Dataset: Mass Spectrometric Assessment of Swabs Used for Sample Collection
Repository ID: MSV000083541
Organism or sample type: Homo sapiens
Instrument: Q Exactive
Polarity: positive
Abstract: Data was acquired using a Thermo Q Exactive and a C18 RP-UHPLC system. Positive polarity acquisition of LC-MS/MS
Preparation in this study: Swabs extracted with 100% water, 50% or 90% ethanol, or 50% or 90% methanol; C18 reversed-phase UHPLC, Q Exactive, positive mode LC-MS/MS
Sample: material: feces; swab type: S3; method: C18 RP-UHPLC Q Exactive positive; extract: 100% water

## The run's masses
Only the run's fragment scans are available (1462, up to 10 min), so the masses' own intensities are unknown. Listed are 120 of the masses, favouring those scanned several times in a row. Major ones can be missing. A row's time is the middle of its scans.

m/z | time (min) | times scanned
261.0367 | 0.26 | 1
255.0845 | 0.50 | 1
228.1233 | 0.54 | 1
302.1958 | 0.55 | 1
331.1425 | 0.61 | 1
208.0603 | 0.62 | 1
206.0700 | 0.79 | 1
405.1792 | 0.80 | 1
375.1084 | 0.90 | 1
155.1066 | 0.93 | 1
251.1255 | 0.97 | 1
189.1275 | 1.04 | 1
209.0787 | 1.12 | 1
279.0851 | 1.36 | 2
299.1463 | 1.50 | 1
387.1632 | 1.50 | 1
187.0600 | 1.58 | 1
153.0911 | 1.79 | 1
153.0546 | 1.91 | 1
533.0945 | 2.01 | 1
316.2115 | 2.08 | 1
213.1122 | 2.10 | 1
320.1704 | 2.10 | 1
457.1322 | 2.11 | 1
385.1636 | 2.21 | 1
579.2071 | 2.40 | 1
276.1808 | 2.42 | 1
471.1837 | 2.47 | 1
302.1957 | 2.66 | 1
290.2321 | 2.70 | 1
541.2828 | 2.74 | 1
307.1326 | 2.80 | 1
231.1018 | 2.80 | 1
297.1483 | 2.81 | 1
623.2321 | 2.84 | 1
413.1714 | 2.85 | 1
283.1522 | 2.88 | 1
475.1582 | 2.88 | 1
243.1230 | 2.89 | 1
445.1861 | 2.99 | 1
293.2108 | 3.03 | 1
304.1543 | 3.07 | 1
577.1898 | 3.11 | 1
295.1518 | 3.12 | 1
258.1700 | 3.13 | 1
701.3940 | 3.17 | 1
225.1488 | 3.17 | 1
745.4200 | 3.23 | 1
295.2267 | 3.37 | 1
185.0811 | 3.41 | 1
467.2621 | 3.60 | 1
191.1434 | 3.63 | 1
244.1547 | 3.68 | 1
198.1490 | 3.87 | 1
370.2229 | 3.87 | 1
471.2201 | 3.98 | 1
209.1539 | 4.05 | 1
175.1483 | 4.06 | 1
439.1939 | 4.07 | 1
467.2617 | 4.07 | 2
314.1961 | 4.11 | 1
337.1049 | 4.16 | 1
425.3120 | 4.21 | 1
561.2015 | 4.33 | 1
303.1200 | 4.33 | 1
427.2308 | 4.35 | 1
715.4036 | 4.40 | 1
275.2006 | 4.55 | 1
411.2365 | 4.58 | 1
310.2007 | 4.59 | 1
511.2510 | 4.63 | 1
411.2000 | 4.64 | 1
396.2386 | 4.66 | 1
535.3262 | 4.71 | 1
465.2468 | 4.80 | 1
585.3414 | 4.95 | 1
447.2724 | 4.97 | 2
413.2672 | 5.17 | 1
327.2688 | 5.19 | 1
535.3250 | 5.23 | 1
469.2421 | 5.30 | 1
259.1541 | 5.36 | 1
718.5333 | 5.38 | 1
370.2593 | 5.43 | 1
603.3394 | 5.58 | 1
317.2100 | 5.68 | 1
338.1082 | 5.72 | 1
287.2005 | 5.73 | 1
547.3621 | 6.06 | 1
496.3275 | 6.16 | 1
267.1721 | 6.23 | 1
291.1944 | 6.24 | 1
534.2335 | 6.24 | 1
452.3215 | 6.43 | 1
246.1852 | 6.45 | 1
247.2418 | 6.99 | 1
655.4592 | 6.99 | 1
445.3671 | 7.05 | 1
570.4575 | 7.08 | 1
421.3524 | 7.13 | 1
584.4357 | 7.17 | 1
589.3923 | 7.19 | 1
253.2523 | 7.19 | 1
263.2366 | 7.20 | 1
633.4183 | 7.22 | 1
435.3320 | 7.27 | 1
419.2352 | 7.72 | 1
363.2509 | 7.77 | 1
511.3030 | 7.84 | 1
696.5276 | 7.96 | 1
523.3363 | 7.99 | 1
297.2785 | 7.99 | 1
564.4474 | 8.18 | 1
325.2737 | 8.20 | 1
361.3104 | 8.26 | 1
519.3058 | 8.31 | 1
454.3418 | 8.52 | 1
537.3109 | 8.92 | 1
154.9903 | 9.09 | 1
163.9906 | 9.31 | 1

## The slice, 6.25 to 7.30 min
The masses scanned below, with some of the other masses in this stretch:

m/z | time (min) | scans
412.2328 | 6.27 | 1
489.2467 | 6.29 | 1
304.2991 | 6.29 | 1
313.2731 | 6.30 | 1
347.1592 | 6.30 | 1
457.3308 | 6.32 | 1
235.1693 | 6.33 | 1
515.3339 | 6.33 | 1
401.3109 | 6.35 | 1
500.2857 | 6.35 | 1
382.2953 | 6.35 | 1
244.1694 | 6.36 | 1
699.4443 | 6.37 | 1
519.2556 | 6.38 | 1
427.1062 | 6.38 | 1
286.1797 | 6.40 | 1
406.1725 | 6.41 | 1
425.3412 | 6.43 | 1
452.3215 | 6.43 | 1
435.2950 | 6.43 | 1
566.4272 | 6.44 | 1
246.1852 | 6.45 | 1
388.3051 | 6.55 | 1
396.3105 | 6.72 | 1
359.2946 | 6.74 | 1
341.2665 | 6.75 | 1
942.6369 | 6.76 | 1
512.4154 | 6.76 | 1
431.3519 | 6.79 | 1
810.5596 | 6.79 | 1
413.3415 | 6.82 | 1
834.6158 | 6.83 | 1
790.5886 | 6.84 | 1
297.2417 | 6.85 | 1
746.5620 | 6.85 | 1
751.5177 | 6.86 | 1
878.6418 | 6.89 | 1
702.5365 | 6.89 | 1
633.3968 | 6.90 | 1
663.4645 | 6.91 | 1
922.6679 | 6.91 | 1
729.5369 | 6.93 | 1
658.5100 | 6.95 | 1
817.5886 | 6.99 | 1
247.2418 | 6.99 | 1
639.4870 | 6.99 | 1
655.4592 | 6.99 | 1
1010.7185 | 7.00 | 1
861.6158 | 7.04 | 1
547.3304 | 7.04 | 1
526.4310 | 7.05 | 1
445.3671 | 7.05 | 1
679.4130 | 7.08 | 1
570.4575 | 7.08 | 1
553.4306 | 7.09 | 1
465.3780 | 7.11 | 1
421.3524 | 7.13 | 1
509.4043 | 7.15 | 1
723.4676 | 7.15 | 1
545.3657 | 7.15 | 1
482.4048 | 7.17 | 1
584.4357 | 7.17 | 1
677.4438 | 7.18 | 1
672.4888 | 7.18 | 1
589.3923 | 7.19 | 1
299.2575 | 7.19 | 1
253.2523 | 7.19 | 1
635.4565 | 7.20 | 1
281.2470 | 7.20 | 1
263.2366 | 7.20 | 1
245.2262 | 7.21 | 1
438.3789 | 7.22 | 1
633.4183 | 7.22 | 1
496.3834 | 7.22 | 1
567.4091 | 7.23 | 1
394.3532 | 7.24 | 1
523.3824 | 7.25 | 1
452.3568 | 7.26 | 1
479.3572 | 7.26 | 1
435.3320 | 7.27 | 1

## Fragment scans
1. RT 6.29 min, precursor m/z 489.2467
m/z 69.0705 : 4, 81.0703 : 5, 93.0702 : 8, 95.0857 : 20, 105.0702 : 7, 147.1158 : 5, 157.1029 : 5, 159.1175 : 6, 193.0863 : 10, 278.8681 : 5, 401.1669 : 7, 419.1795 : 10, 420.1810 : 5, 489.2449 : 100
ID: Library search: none. No confident formula. Small ions: 159.1175 C12H15+, 105.0702 C8H9+, 95.0857 C7H11+, 93.0702 C7H9+, 81.0703 C6H9+, 69.0705 C5H9+.

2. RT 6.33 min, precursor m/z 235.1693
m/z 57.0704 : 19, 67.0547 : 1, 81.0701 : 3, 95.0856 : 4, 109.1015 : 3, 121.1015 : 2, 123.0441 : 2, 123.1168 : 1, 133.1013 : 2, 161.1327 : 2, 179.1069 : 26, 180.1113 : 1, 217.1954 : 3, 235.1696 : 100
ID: Likely formula C15H22O2 ([M+H]+, ion C15H23O2+). Estimated probability 0.99.
Peaks: 57.0704 C4H9+ | 67.0547 C5H7+ | 81.0701 C6H9+ | 95.0856 C7H11+ | 109.1015 C8H13+ | 121.1015 C9H13+ | 123.0441 C7H7O2+ | 123.1168 C9H15+ | 133.1013 C10H13+ | 161.1327 C12H17+ | 179.1069 C11H15O2+ | 235.1696 precursor
Ranked candidates for C15H22O2 [M+H]+: 3,5-Ditert-butyl-4-hydroxybenzaldehyde, CC(C)(C)c1cc(C=O)cc(C(C)(C)C)c1O (0.22) | 3,5-Di-tert-butylsalicylaldehyde, CC(C)(C)c1cc(C=O)c(O)c(C(C)(C)C)c1 (0.13) | 3,5-Di-tert-butylbenzoic acid, CC(C)(C)c1cc(C(=O)O)cc(C(C)(C)C)c1 (0.04) | not listed (0.61)

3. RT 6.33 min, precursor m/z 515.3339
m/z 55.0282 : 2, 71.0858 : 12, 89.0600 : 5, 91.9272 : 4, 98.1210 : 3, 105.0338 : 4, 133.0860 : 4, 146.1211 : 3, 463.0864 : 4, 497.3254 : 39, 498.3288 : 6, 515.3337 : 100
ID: Likely formula C29H48O6 ([M+Na]+, ion C29H48NaO6+). Estimated probability 0.92.
Peaks: 71.0858 C5H11+ | 105.0338 C7H5O+ | 497.3254 C29H46NaO5+ | 515.3337 precursor

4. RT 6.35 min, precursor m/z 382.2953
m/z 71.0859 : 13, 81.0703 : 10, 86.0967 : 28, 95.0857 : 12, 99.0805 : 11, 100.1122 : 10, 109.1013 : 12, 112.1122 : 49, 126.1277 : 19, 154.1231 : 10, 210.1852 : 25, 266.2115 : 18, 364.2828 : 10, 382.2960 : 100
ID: The ion is C22H40NO4+. Estimated probability 0.98.
Peaks: 71.0859 C5H11+ | 81.0703 C6H9+ | 86.0967 C5H12N+ | 95.0857 C7H11+ | 99.0805 C6H11O+ | 100.1122 C6H14N+ | 109.1013 C8H13+ | 112.1122 C7H14N+ | 126.1277 C8H16N+ | 154.1231 C9H16NO+ | 210.1852 C13H24NO+ | 266.2115 C16H28NO2+ | 382.2960 precursor

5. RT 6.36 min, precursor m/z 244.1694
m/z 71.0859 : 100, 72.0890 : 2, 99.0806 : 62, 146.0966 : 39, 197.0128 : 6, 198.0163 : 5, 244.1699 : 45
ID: Likely formula C16H21NO ([M+H]+, ion C16H22NO+). Estimated probability 0.98. Class: Indoles and derivatives.
Peaks: 71.0859 C5H11+ | 99.0806 C6H11O+ | 146.0966 C10H12N+ | 244.1699 precursor

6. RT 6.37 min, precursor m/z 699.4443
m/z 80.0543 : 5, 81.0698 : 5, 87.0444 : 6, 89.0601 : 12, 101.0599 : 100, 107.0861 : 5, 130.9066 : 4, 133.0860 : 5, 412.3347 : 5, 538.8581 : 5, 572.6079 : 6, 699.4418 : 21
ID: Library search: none. Formula candidates: C39H64NaO9+, score 0.31; C41H63O9+, score 0.10. Small ions: 101.0599 C5H9O2+, 89.0601 C4H9O2+, 87.0444 C4H7O2+.

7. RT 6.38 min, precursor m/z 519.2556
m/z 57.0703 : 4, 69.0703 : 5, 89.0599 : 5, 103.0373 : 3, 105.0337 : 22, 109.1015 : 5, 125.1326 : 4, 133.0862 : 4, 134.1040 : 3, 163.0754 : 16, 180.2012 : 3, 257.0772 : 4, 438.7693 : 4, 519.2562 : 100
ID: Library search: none. No confident formula. Small ions: 133.0862 C6H13O3+, 125.1326 C9H17+, 109.1015 C8H13+, 89.0599 C4H9O2+, 69.0703 C5H9+, 57.0703 C4H9+.

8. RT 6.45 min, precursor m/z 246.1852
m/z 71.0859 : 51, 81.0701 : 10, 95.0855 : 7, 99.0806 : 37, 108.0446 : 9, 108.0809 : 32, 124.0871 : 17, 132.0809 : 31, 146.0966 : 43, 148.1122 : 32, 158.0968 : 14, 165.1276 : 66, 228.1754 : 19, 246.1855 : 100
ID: The ion is C16H24NO+. Estimated probability 0.99.
Peaks: 71.0859 C5H11+ | 81.0701 C6H9+ | 95.0855 C7H11+ | 99.0806 C6H11O+ | 108.0446 C6H6NO+ | 108.0809 C7H10N+ | 132.0809 C9H10N+ | 146.0966 C10H12N+ | 148.1122 C10H14N+ | 158.0968 C11H12N+ | 165.1276 C11H17O+ | 228.1754 C16H22N+ | 246.1855 precursor

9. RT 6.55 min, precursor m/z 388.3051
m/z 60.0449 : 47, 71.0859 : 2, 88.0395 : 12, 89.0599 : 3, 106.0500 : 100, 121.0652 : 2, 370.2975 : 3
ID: Likely formula C21H41NO5 ([M+H]+, ion C21H42NO5+). Estimated probability 0.98. Class: Carboxylic acids and derivatives.
Peaks: 60.0449 C2H6NO+ | 88.0395 C3H6NO2+ | 106.0500 C3H8NO3+
Ranked candidates for C21H41NO5 [M+H]+: CCCCCCC(O)CCCCCCCCCCC(=O)NC(CO)C(=O)O (in silico) (0.15) | CCCCCCCCCCCCCCCC(O)CC(=O)NC(CO)C(=O)O (in silico) (0.05) | Mycestericin F, CCCCCCC(=O)CCCCCCCCCCC(O)C(N)(CO)C(=O)O (0.03) | not listed (0.77)

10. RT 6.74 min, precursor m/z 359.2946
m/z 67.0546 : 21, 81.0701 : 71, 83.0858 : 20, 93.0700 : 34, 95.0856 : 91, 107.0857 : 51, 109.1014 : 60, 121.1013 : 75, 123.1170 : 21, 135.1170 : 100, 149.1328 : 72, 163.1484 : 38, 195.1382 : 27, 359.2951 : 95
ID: C24H40O3, seen as [M+H-H2O]+. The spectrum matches Lithocholic acid, CC(CCC(=O)O)C1CCC2C3CCC4CC(O)CCC4(C)C3CCC12C (MSI level 2). Class: Steroids and steroid derivatives.
Peaks: 67.0546 C5H7+ | 81.0701 C6H9+ | 83.0858 C6H11+ | 93.0700 C7H9+ | 95.0856 C7H11+ | 107.0857 C8H11+ | 109.1014 C8H13+ | 121.1013 C9H13+ | 123.1170 C9H15+ | 135.1170 C10H15+ | 149.1328 C11H17+ | 163.1484 C12H19+ | 195.1382 C12H19O2+ | 359.2951 precursor

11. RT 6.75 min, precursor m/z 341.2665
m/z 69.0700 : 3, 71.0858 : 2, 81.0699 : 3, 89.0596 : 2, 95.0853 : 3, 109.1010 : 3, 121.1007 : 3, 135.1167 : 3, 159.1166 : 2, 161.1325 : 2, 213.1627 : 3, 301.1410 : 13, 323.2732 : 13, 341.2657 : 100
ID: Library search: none. No confident formula. Small ions: 135.1167 C10H15+, 121.1007 C9H13+, 109.1010 C8H13+, 95.0853 C7H11+, 89.0596 C4H9O2+, 81.0699 C6H9+, 71.0858 C5H11+, 69.0700 C5H9+.

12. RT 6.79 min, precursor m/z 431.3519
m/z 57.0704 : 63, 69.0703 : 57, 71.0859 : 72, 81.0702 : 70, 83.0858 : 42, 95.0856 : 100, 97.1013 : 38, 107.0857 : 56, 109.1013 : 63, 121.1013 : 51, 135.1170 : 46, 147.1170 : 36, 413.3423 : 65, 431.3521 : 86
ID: The ion is C28H47O3+. Estimated probability 0.99. Class: Steroids and steroid derivatives.
Peaks: 57.0704 C4H9+ | 69.0703 C5H9+ | 71.0859 C5H11+ | 81.0702 C6H9+ | 83.0858 C6H11+ | 95.0856 C7H11+ | 97.1013 C7H13+ | 107.0857 C8H11+ | 109.1013 C8H13+ | 121.1013 C9H13+ | 135.1170 C10H15+ | 147.1170 C11H15+ | 413.3423 C28H45O2+ | 431.3521 precursor

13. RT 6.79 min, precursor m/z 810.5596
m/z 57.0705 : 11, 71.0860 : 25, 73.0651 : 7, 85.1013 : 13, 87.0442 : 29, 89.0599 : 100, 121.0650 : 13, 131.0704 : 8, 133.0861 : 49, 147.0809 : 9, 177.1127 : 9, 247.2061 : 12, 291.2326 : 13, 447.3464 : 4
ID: Likely formula C41H76O14 ([M+NH4]+, ion C41H80NO14+). Estimated probability 0.97. Class: Phenol ethers.
Peaks: 57.0705 C4H9+ | 71.0860 C5H11+ | 73.0651 C4H9O+ | 85.1013 C6H13+ | 87.0442 C4H7O2+ | 89.0599 C4H9O2+ | 121.0650 C8H9O+ | 131.0704 C6H11O3+ | 133.0861 C6H13O3+ | 147.0809 C10H11O+ | 177.1127 C8H17O4+ | 247.2061 C17H27O+ | 291.2326 C19H31O2+
Ranked candidates for C41H76O14 [M+NH4]+: CCCCCCCCCc1ccc(OCCOCCOCCOCCOCCOCCOCCOCCOCCOCCOCCOCCOCCO)cc1 (0.44) | CCCCCC(C)(CC)c1ccc(OCCOCCOCCOCCOCCOCCOCCOCCOCCOCCOCCOCCOCCO)cc1 (0.04) | CCCCCCC(C)(C)c1ccc(OCCOCCOCCOCCOCCOCCOCCOCCOCCOCCOCCOCCOCCO)cc1 (0.04) | CCC(C)CCC(CC)c1ccc(OCCOCCOCCOCCOCCOCCOCCOCCOCCOCCOCCOCCOCCO)cc1 (0.03) | not listed (0.45)

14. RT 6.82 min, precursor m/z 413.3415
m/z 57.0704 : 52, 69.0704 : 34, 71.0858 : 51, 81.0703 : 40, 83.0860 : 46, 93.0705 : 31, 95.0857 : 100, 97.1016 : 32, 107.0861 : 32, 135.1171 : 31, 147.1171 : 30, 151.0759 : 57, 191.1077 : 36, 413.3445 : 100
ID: Level 4: C28H45O2+.
Peaks: 57.0704 C4H9+ | 69.0704 C5H9+ | 71.0858 C5H11+ | 81.0703 C6H9+ | 83.0860 C6H11+ | 93.0705 C7H9+ | 95.0857 C7H11+ | 97.1016 C7H13+ | 107.0861 C8H11+ | 135.1171 C10H15+ | 147.1171 C11H15+ | 151.0759 C9H11O2+ | 191.1077 C12H15O2+ | 413.3445 precursor

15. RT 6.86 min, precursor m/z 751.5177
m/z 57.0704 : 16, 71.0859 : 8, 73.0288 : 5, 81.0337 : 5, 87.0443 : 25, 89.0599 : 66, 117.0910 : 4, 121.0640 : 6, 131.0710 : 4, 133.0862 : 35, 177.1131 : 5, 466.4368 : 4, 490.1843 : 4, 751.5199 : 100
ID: Likely formula C37H76O13 ([M+Na]+, ion C37H76NaO13+). Estimated probability 0.91. Class: Organooxygen compounds. This ion alone may not settle the call.
Peaks: 57.0704 C4H9+ | 71.0859 C5H11+ | 73.0288 C3H5O2+ | 81.0337 C5H5O+ | 87.0443 C4H7O2+ | 89.0599 C4H9O2+ | 117.0910 C6H13O2+ | 131.0710 C6H11O3+ | 133.0862 C6H13O3+ | 177.1131 C8H17O4+ | 751.5199 precursor

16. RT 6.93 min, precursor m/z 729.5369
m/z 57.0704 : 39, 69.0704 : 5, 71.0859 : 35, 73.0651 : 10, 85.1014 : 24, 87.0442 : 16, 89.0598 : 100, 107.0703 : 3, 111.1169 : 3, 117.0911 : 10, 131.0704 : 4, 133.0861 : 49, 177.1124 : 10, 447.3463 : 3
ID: Comes out with scan 15, and together they fit one molecule, C37H76O13, as [M+Na]+ there and [M+H]+ here. That would make the ion C37H77O13+.
Peaks: 57.0704 C4H9+ | 69.0704 C5H9+ | 71.0859 C5H11+ | 73.0651 C4H9O+ | 85.1014 C6H13+ | 87.0442 C4H7O2+ | 89.0598 C4H9O2+ | 117.0911 C6H13O2+ | 133.0861 C6H13O3+ | 177.1124 C8H17O4+

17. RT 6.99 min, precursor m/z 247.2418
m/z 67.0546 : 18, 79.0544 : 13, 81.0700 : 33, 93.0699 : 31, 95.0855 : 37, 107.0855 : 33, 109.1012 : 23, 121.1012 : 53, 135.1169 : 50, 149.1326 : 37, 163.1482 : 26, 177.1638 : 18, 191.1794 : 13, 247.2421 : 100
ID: The ion is C18H31+. Estimated probability 1.00.
Peaks: 67.0546 C5H7+ | 79.0544 C6H7+ | 81.0700 C6H9+ | 93.0699 C7H9+ | 95.0855 C7H11+ | 107.0855 C8H11+ | 109.1012 C8H13+ | 121.1012 C9H13+ | 135.1169 C10H15+ | 149.1326 C11H17+ | 163.1482 C12H19+ | 177.1638 C13H21+ | 191.1794 C14H23+ | 247.2421 precursor

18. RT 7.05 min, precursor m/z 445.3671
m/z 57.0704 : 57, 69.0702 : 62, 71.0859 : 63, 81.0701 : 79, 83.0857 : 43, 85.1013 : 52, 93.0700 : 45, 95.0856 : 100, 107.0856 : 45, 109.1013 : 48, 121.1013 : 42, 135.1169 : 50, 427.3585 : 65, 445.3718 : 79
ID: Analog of Ergosterol peroxide (CC(C)C(C)C=CC(C)C1CCC2C1(C)CCC1C23C=CC2(CC(O)CCC12C)OO3); mass difference +16.0313, +CH4. Ion C29H49O3+, neutral C29H48O3. The scaffold is a hypothesis.
Peaks: 57.0704 C4H9+ | 69.0702 C5H9+ | 71.0859 C5H11+ | 81.0701 C6H9+ | 83.0857 C6H11+ | 85.1013 C6H13+ | 93.0700 C7H9+ | 95.0856 C7H11+ | 107.0856 C8H11+ | 109.1013 C8H13+ | 121.1013 C9H13+ | 135.1169 C10H15+ | 427.3585 C29H47O2+ | 445.3718 precursor

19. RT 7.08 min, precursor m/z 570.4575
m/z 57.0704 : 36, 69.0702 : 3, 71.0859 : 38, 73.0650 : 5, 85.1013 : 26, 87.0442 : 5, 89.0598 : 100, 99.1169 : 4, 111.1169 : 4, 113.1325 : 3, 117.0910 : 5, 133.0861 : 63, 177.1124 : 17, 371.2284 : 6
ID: [M+NH4]+ of C29H60O9; a weak lead is CCCCCCCCCCCCCOCCOCCOCCOCCOCCOCCOCCOCCO or something close to it. Estimated probability 0.52. Class: Organooxygen compounds.
Peaks: 57.0704 C4H9+ | 71.0859 C5H11+ | 73.0650 C4H9O+ | 85.1013 C6H13+ | 87.0442 C4H7O2+ | 89.0598 C4H9O2+ | 117.0910 C6H13O2+ | 133.0861 C6H13O3+ | 177.1124 C8H17O4+ | 371.2284 C16H35O9+
Ranked candidates for C29H60O9 [M+NH4]+: CCCCCCCCCCCCCOCCOCCOCCOCCOCCOCCOCCOCCO (0.41) | CC(C)CCCCCCCCCCOCCOCCOCCOCCOCCOCCOCCOCCO (0.10) | not listed (0.49)

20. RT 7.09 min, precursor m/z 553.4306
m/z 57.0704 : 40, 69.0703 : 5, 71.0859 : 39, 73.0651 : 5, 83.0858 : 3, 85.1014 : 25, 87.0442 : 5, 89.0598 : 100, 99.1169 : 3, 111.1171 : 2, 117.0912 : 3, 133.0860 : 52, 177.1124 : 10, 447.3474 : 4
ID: Comes out with scan 19, and together they fit one molecule, C29H60O9, as [M+NH4]+ there and [M+H]+ here. That would make the ion C29H61O9+.
Peaks: 57.0704 C4H9+ | 69.0703 C5H9+ | 71.0859 C5H11+ | 73.0651 C4H9O+ | 85.1014 C6H13+ | 87.0442 C4H7O2+ | 89.0598 C4H9O2+ | 133.0860 C6H13O3+ | 177.1124 C8H17O4+
Ranked candidates for C29H60O9 [M+H]+: CCCCCCCCCCCCCOCCOCCOCCOCCOCCOCCOCCOCCO (0.27) | CCCCCCC(C)CCCCCOCCOCCOCCOCCOCCOCCOCCOCCO (in silico) (0.03) | not listed (0.70)

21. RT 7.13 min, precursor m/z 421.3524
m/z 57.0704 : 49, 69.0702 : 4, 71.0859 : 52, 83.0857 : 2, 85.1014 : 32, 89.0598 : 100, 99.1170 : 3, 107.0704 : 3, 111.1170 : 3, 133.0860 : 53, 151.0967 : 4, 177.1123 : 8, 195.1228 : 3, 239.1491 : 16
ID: Likely formula C23H48O6 ([M+H]+, ion C23H49O6+). Estimated probability 0.98. Class: Organooxygen compounds.
Peaks: 57.0704 C4H9+ | 69.0702 C5H9+ | 71.0859 C5H11+ | 85.1014 C6H13+ | 151.0967 C6H15O4+ | 239.1491 C10H23O6+
Ranked candidates for C23H48O6 [M+H]+: 2-[2-[2-[2-(2-tridecoxyethoxy)ethoxy]ethoxy]ethoxy]ethanol, CCCCCCCCCCCCCOCCOCCOCCOCCOCCO (0.48) | not listed (0.52)

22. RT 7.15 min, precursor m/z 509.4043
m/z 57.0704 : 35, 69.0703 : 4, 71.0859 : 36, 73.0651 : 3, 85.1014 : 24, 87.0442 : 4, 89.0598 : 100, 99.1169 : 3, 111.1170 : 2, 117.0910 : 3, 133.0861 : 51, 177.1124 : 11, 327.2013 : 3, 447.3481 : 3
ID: Likely formula C27H56O8 ([M+H]+, ion C27H57O8+). Estimated probability 0.99. Class: Organooxygen compounds.
Peaks: 57.0704 C4H9+ | 71.0859 C5H11+ | 85.1014 C6H13+ | 87.0442 C4H7O2+

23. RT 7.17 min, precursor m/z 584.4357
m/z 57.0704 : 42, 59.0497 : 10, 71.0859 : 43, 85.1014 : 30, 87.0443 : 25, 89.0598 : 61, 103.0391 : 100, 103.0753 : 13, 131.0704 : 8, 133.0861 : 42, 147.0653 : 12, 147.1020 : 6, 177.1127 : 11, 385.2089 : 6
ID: Likely formula C29H58O10 ([M+NH4]+, ion C29H62NO10+). Estimated probability 1.00. Class: Carboxylic acids and derivatives.
Peaks: 57.0704 C4H9+ | 59.0497 C3H7O+ | 71.0859 C5H11+ | 85.1014 C6H13+ | 87.0443 C4H7O2+ | 89.0598 C4H9O2+ | 103.0391 C4H7O3+ | 103.0753 C5H11O2+ | 131.0704 C6H11O3+ | 133.0861 C6H13O3+ | 147.0653 C6H11O4+ | 147.1020 C7H15O3+ | 177.1127 C8H17O4+ | 385.2089 C16H33O10+
Ranked candidates for C29H58O10 [M+NH4]+: CCCCCCCCCCCCCOCCOCCOCCOCCOCCOCCOCCOCC(=O)O (0.50) | not listed (0.50)

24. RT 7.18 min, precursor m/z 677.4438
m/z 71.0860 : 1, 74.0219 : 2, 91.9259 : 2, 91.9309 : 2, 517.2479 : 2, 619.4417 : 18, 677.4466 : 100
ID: Likely formula C33H66O12 ([M+Na]+, ion C33H66NaO12+). Estimated probability 0.93. Class: Carboxylic acids and derivatives. This ion alone may not settle the call.
Peaks: 71.0860 C5H11+ | 677.4466 precursor

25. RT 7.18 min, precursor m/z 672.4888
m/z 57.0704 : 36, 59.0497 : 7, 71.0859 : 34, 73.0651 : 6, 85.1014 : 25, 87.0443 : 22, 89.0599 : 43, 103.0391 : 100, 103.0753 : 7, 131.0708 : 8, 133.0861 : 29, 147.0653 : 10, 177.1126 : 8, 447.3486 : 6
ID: Appears at about the same time as scan 24, and the two masses fit one molecule, C33H66O12, as [M+Na]+ there and [M+NH4]+ here. [M+NH4]+ of C33H66O12; a weak lead is CCCCCCCCCCCCCOCCOCCOCCOCCOCCOCCOCCOCCOCCOCC(=O)O or something close to it. Estimated probability 0.53. Class: Carboxylic acids and derivatives.
Peaks: 57.0704 C4H9+ | 59.0497 C3H7O+ | 71.0859 C5H11+ | 73.0651 C4H9O+ | 85.1014 C6H13+ | 87.0443 C4H7O2+ | 89.0599 C4H9O2+ | 103.0391 C4H7O3+ | 103.0753 C5H11O2+ | 131.0708 C6H11O3+ | 133.0861 C6H13O3+ | 147.0653 C6H11O4+ | 177.1126 C8H17O4+

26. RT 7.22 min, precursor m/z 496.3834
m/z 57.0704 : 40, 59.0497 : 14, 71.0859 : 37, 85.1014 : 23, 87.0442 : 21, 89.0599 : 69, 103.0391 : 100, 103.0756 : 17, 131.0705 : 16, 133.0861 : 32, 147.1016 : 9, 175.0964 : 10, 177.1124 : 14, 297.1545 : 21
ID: [M+NH4]+ of C25H50O8; a weak lead is CCCCCCCCCCCCCOCCOCCOCCOCCOCCOCC(=O)O or something close to it. Estimated probability 0.60. Class: Carboxylic acids and derivatives.
Peaks: 57.0704 C4H9+ | 59.0497 C3H7O+ | 71.0859 C5H11+ | 85.1014 C6H13+ | 87.0442 C4H7O2+ | 89.0599 C4H9O2+ | 103.0391 C4H7O3+ | 103.0756 C5H11O2+ | 131.0705 C6H11O3+ | 133.0861 C6H13O3+ | 147.1016 C7H15O3+ | 175.0964 C8H15O4+ | 177.1124 C8H17O4+ | 297.1545 C12H25O8+

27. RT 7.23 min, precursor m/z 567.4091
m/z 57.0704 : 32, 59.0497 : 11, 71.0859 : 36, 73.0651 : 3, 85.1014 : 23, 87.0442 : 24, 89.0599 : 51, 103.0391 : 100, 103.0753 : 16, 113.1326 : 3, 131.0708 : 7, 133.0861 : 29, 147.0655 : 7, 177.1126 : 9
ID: Comes out with scan 23, and the two masses fit one molecule, C29H58O10, as [M+NH4]+ there and [M+H]+ here. The ion is then C29H59O10+.
Peaks: 57.0704 C4H9+ | 59.0497 C3H7O+ | 71.0859 C5H11+ | 85.1014 C6H13+ | 87.0442 C4H7O2+ | 89.0599 C4H9O2+ | 103.0391 C4H7O3+ | 103.0753 C5H11O2+ | 131.0708 C6H11O3+ | 133.0861 C6H13O3+ | 147.0655 C6H11O4+ | 177.1126 C8H17O4+

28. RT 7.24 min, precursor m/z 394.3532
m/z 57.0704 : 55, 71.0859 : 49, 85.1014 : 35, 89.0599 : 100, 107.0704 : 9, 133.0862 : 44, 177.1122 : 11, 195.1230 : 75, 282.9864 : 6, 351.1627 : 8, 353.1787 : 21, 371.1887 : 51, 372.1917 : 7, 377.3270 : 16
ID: Likely formula C21H44O5 ([M+NH4]+, ion C21H48NO5+). Estimated probability 0.96. Class: Organooxygen compounds.
Peaks: 57.0704 C4H9+ | 71.0859 C5H11+ | 85.1014 C6H13+ | 107.0704 C4H11O3+ | 195.1230 C8H19O5+ | 377.3270 C21H45O5+

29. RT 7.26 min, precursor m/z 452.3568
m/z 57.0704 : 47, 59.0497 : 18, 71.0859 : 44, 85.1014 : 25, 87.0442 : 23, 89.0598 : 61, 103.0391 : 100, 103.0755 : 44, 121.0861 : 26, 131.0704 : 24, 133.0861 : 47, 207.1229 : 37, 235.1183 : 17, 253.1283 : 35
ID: Likely formula C23H46O7 ([M+NH4]+, ion C23H50NO7+). Estimated probability 0.98. Class: Carboxylic acids and derivatives.
Peaks: 57.0704 C4H9+ | 59.0497 C3H7O+ | 71.0859 C5H11+ | 85.1014 C6H13+ | 87.0442 C4H7O2+ | 89.0598 C4H9O2+ | 103.0391 C4H7O3+ | 103.0755 C5H11O2+ | 121.0861 C5H13O3+ | 131.0704 C6H11O3+ | 133.0861 C6H13O3+ | 207.1229 C9H19O5+ | 235.1183 C10H19O6+ | 253.1283 C10H21O7+

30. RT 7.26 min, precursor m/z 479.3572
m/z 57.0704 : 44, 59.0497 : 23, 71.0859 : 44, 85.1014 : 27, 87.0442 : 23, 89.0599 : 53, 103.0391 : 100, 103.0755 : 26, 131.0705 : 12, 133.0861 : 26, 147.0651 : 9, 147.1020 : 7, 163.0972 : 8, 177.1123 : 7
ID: Comes out with scan 26, and the two masses fit one molecule, C25H50O8, as [M+NH4]+ there and [M+H]+ here. So this ion is probably C25H51O8+.
Peaks: 57.0704 C4H9+ | 59.0497 C3H7O+ | 71.0859 C5H11+ | 85.1014 C6H13+ | 87.0442 C4H7O2+ | 89.0599 C4H9O2+ | 103.0391 C4H7O3+ | 103.0755 C5H11O2+ | 131.0705 C6H11O3+ | 133.0861 C6H13O3+ | 147.0651 C6H11O4+ | 147.1020 C7H15O3+ | 163.0972 C7H15O4+ | 177.1123 C8H17O4+

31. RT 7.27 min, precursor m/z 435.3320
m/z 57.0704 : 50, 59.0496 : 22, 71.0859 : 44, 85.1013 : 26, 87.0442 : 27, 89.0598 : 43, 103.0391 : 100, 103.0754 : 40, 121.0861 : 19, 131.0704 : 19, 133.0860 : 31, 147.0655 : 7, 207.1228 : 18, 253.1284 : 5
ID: Likely formula C23H46O7 ([M+H]+, ion C23H47O7+). Estimated probability 0.96.
Peaks: 57.0704 C4H9+ | 59.0496 C3H7O+ | 71.0859 C5H11+ | 85.1013 C6H13+ | 87.0442 C4H7O2+ | 89.0598 C4H9O2+ | 103.0391 C4H7O3+ | 103.0754 C5H11O2+ | 121.0861 C5H13O3+ | 131.0704 C6H11O3+ | 133.0860 C6H13O3+ | 147.0655 C6H11O4+ | 207.1228 C9H19O5+ | 253.1284 C10H21O7+
Ranked candidates for C23H46O7 [M+H]+: CCCCCCCCCCCCCOC(=O)COCCOCCOCCOCCO (0.26) | CCCCCCCCCCCCCOCCOCCOCCOCCOCC(=O)O (0.07) | not listed (0.67)

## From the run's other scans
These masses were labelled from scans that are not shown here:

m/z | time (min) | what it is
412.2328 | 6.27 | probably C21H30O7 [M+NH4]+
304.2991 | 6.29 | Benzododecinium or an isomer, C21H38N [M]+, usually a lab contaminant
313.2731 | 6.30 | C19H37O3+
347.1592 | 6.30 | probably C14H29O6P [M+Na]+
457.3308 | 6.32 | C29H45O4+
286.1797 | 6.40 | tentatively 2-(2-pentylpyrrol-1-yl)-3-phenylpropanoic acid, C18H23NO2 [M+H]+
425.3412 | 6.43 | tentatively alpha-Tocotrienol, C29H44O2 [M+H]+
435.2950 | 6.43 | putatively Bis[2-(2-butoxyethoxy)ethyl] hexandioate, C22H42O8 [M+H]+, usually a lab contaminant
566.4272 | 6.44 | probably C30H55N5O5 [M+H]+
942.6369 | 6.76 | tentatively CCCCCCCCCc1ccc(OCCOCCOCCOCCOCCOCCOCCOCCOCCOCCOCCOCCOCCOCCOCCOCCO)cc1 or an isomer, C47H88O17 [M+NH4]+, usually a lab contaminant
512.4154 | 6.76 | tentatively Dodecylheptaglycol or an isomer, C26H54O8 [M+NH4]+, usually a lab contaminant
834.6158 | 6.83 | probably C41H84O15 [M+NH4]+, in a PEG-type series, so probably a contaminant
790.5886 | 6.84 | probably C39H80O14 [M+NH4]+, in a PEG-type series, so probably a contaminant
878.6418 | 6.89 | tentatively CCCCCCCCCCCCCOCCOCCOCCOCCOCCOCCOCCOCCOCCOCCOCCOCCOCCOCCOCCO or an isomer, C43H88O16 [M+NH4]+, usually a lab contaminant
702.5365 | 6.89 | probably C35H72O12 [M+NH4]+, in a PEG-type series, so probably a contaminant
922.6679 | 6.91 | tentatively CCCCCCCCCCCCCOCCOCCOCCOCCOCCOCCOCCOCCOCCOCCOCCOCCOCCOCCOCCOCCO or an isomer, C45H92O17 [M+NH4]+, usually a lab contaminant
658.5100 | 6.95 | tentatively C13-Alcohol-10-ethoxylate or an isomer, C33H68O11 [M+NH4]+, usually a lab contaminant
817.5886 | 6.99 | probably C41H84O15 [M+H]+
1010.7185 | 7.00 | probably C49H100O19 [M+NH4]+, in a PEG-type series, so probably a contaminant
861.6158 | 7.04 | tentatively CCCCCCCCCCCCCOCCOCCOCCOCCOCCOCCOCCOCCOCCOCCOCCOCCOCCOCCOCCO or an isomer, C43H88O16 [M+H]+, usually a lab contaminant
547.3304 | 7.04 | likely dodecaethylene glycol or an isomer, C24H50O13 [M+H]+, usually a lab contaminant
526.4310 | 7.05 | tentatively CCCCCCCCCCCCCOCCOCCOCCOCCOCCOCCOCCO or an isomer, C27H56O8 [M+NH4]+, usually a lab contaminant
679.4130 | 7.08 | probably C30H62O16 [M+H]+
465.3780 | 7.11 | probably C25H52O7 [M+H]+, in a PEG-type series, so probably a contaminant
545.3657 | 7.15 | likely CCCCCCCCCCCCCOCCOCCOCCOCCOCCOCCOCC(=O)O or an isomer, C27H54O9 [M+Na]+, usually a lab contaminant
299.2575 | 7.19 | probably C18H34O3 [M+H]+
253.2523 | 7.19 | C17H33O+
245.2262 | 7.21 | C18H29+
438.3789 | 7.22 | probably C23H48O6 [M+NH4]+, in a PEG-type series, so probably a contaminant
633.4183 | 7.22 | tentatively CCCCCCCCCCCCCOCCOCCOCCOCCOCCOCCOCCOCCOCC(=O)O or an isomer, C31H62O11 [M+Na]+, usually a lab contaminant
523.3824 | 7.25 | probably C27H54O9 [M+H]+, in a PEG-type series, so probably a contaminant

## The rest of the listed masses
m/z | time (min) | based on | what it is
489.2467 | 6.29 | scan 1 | no label
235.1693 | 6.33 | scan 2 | probably C15H22O2 [M+H]+
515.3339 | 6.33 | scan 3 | probably C29H48O6 [M+Na]+
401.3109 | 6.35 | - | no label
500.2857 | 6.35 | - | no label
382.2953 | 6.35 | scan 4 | C22H40NO4+
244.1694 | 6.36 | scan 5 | probably C16H21NO [M+H]+
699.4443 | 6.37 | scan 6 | no label
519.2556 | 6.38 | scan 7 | no label
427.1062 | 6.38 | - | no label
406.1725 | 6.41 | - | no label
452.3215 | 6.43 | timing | probably [M+NH4]+ of the molecule that gives 435.2950 (putatively Bis[2-(2-butoxyethoxy)ethyl] hexandioate), usually a lab contaminant
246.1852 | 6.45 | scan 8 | C16H24NO+
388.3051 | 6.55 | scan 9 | probably C21H41NO5 [M+H]+
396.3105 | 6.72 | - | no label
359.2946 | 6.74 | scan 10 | putatively Lithocholic acid, C24H40O3 [M+H-H2O]+
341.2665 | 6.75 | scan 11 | no label
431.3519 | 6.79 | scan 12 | C28H47O3+
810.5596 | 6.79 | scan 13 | probably C41H76O14 [M+NH4]+
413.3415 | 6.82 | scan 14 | C28H45O2+
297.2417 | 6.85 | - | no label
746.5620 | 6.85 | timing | probably [M+NH4]+ of the molecule that gives 729.5369 (C37H76O13)
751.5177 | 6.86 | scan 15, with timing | probably [M+Na]+ of the molecule that gives 729.5369 (C37H76O13)
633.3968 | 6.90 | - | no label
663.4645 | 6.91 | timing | probably [M+Na]+ of the molecule that gives 658.5100 (tentatively C13-Alcohol-10-ethoxylate or an isomer), usually a lab contaminant
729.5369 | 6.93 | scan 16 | probably C37H76O13 [M+H]+
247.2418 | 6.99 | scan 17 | C18H31+
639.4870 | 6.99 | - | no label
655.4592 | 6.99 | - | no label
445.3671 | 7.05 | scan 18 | C29H49O3+
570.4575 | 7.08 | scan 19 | tentatively CCCCCCCCCCCCCOCCOCCOCCOCCOCCOCCOCCOCCO or an isomer, C29H60O9 [M+NH4]+, usually a lab contaminant
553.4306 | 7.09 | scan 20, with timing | probably [M+H]+ of the molecule that gives 570.4575 (tentatively CCCCCCCCCCCCCOCCOCCOCCOCCOCCOCCOCCOCCO or an isomer), usually a lab contaminant
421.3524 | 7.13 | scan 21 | probably C23H48O6 [M+H]+, in a PEG-type series, so probably a contaminant
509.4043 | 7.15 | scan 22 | probably C27H56O8 [M+H]+, in a PEG-type series, so probably a contaminant
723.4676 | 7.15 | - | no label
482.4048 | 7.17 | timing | probably [M+NH4]+ of the molecule that gives 465.3780 (C25H52O7), in a PEG-type series, so probably a contaminant
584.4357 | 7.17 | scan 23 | probably C29H58O10 [M+NH4]+, in a PEG-type series, so probably a contaminant
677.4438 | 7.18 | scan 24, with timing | probably [M+Na]+ of the molecule that gives 672.4888 (C33H66O12), usually a lab contaminant
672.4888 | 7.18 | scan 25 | tentatively CCCCCCCCCCCCCOCCOCCOCCOCCOCCOCCOCCOCCOCCOCC(=O)O or an isomer, C33H66O12 [M+NH4]+, usually a lab contaminant
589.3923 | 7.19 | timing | probably [M+Na]+ of the molecule that gives 584.4357 (C29H58O10), in a PEG-type series, so probably a contaminant
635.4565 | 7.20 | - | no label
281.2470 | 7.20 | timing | probably [M+H-H2O]+ of the molecule that gives 299.2575 (C18H34O3)
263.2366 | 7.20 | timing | probably [M+H-2H2O]+ of the molecule that gives 299.2575 (C18H34O3)
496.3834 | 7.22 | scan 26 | tentatively CCCCCCCCCCCCCOCCOCCOCCOCCOCCOCC(=O)O or an isomer, C25H50O8 [M+NH4]+, usually a lab contaminant
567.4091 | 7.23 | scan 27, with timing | probably [M+H]+ of the molecule that gives 584.4357 (C29H58O10), in a PEG-type series, so probably a contaminant
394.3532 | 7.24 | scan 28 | probably C21H44O5 [M+NH4]+, in a PEG-type series, so probably a contaminant
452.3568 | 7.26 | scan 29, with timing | probably [M+NH4]+ of the molecule that gives 435.3320 (C23H46O7), in a PEG-type series, so probably a contaminant
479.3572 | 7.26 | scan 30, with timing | probably [M+H]+ of the molecule that gives 496.3834 (tentatively CCCCCCCCCCCCCOCCOCCOCCOCCOCCOCC(=O)O or an isomer), usually a lab contaminant
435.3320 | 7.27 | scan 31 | probably C23H46O7 [M+H]+, in a PEG-type series, so probably a contaminant

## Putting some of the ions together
- At 6.43 min, 2 masses probably come from one molecule, putatively Bis[2-(2-butoxyethoxy)ethyl] hexandioate (C22H42O8), usually a lab contaminant: 435.2950 [M+H]+ and 452.3215 [M+NH4]+.
- At 6.93 min, 3 masses probably come from one molecule, C37H76O13: 729.5369 [M+H]+, 751.5177 [M+Na]+ and 746.5620 [M+NH4]+.
- At 6.95 min, 2 masses probably come from one molecule, tentatively C13-Alcohol-10-ethoxylate or an isomer (C33H68O11), usually a lab contaminant: 658.5100 [M+NH4]+ and 663.4645 [M+Na]+.
- At 7.08 min, 2 masses probably come from one molecule, tentatively CCCCCCCCCCCCCOCCOCCOCCOCCOCCOCCOCCOCCO or an isomer (C29H60O9), usually a lab contaminant: 570.4575 [M+NH4]+ and 553.4306 [M+H]+.
- At 7.11 min, 2 masses probably come from one molecule, C25H52O7, in a PEG-type series, so probably a contaminant: 465.3780 [M+H]+ and 482.4048 [M+NH4]+.
- At 7.17 min, 3 masses probably come from one molecule, C29H58O10, in a PEG-type series, so probably a contaminant: 584.4357 [M+NH4]+, 567.4091 [M+H]+ and 589.3923 [M+Na]+.
- At 7.18 min, 2 masses probably come from one molecule, tentatively CCCCCCCCCCCCCOCCOCCOCCOCCOCCOCCOCCOCCOCCOCC(=O)O or an isomer (C33H66O12), usually a lab contaminant: 672.4888 [M+NH4]+ and 677.4438 [M+Na]+.
- At 7.19 min, 3 masses probably come from one molecule, C18H34O3: 299.2575 [M+H]+, 281.2470 [M+H-H2O]+ and 263.2366 [M+H-2H2O]+.
- At 7.22 min, 2 masses probably come from one molecule, tentatively CCCCCCCCCCCCCOCCOCCOCCOCCOCCOCC(=O)O or an isomer (C25H50O8), usually a lab contaminant: 496.3834 [M+NH4]+ and 479.3572 [M+H]+.
- At 7.27 min, 2 masses probably come from one molecule, C23H46O7, in a PEG-type series, so probably a contaminant: 435.3320 [M+H]+ and 452.3568 [M+NH4]+.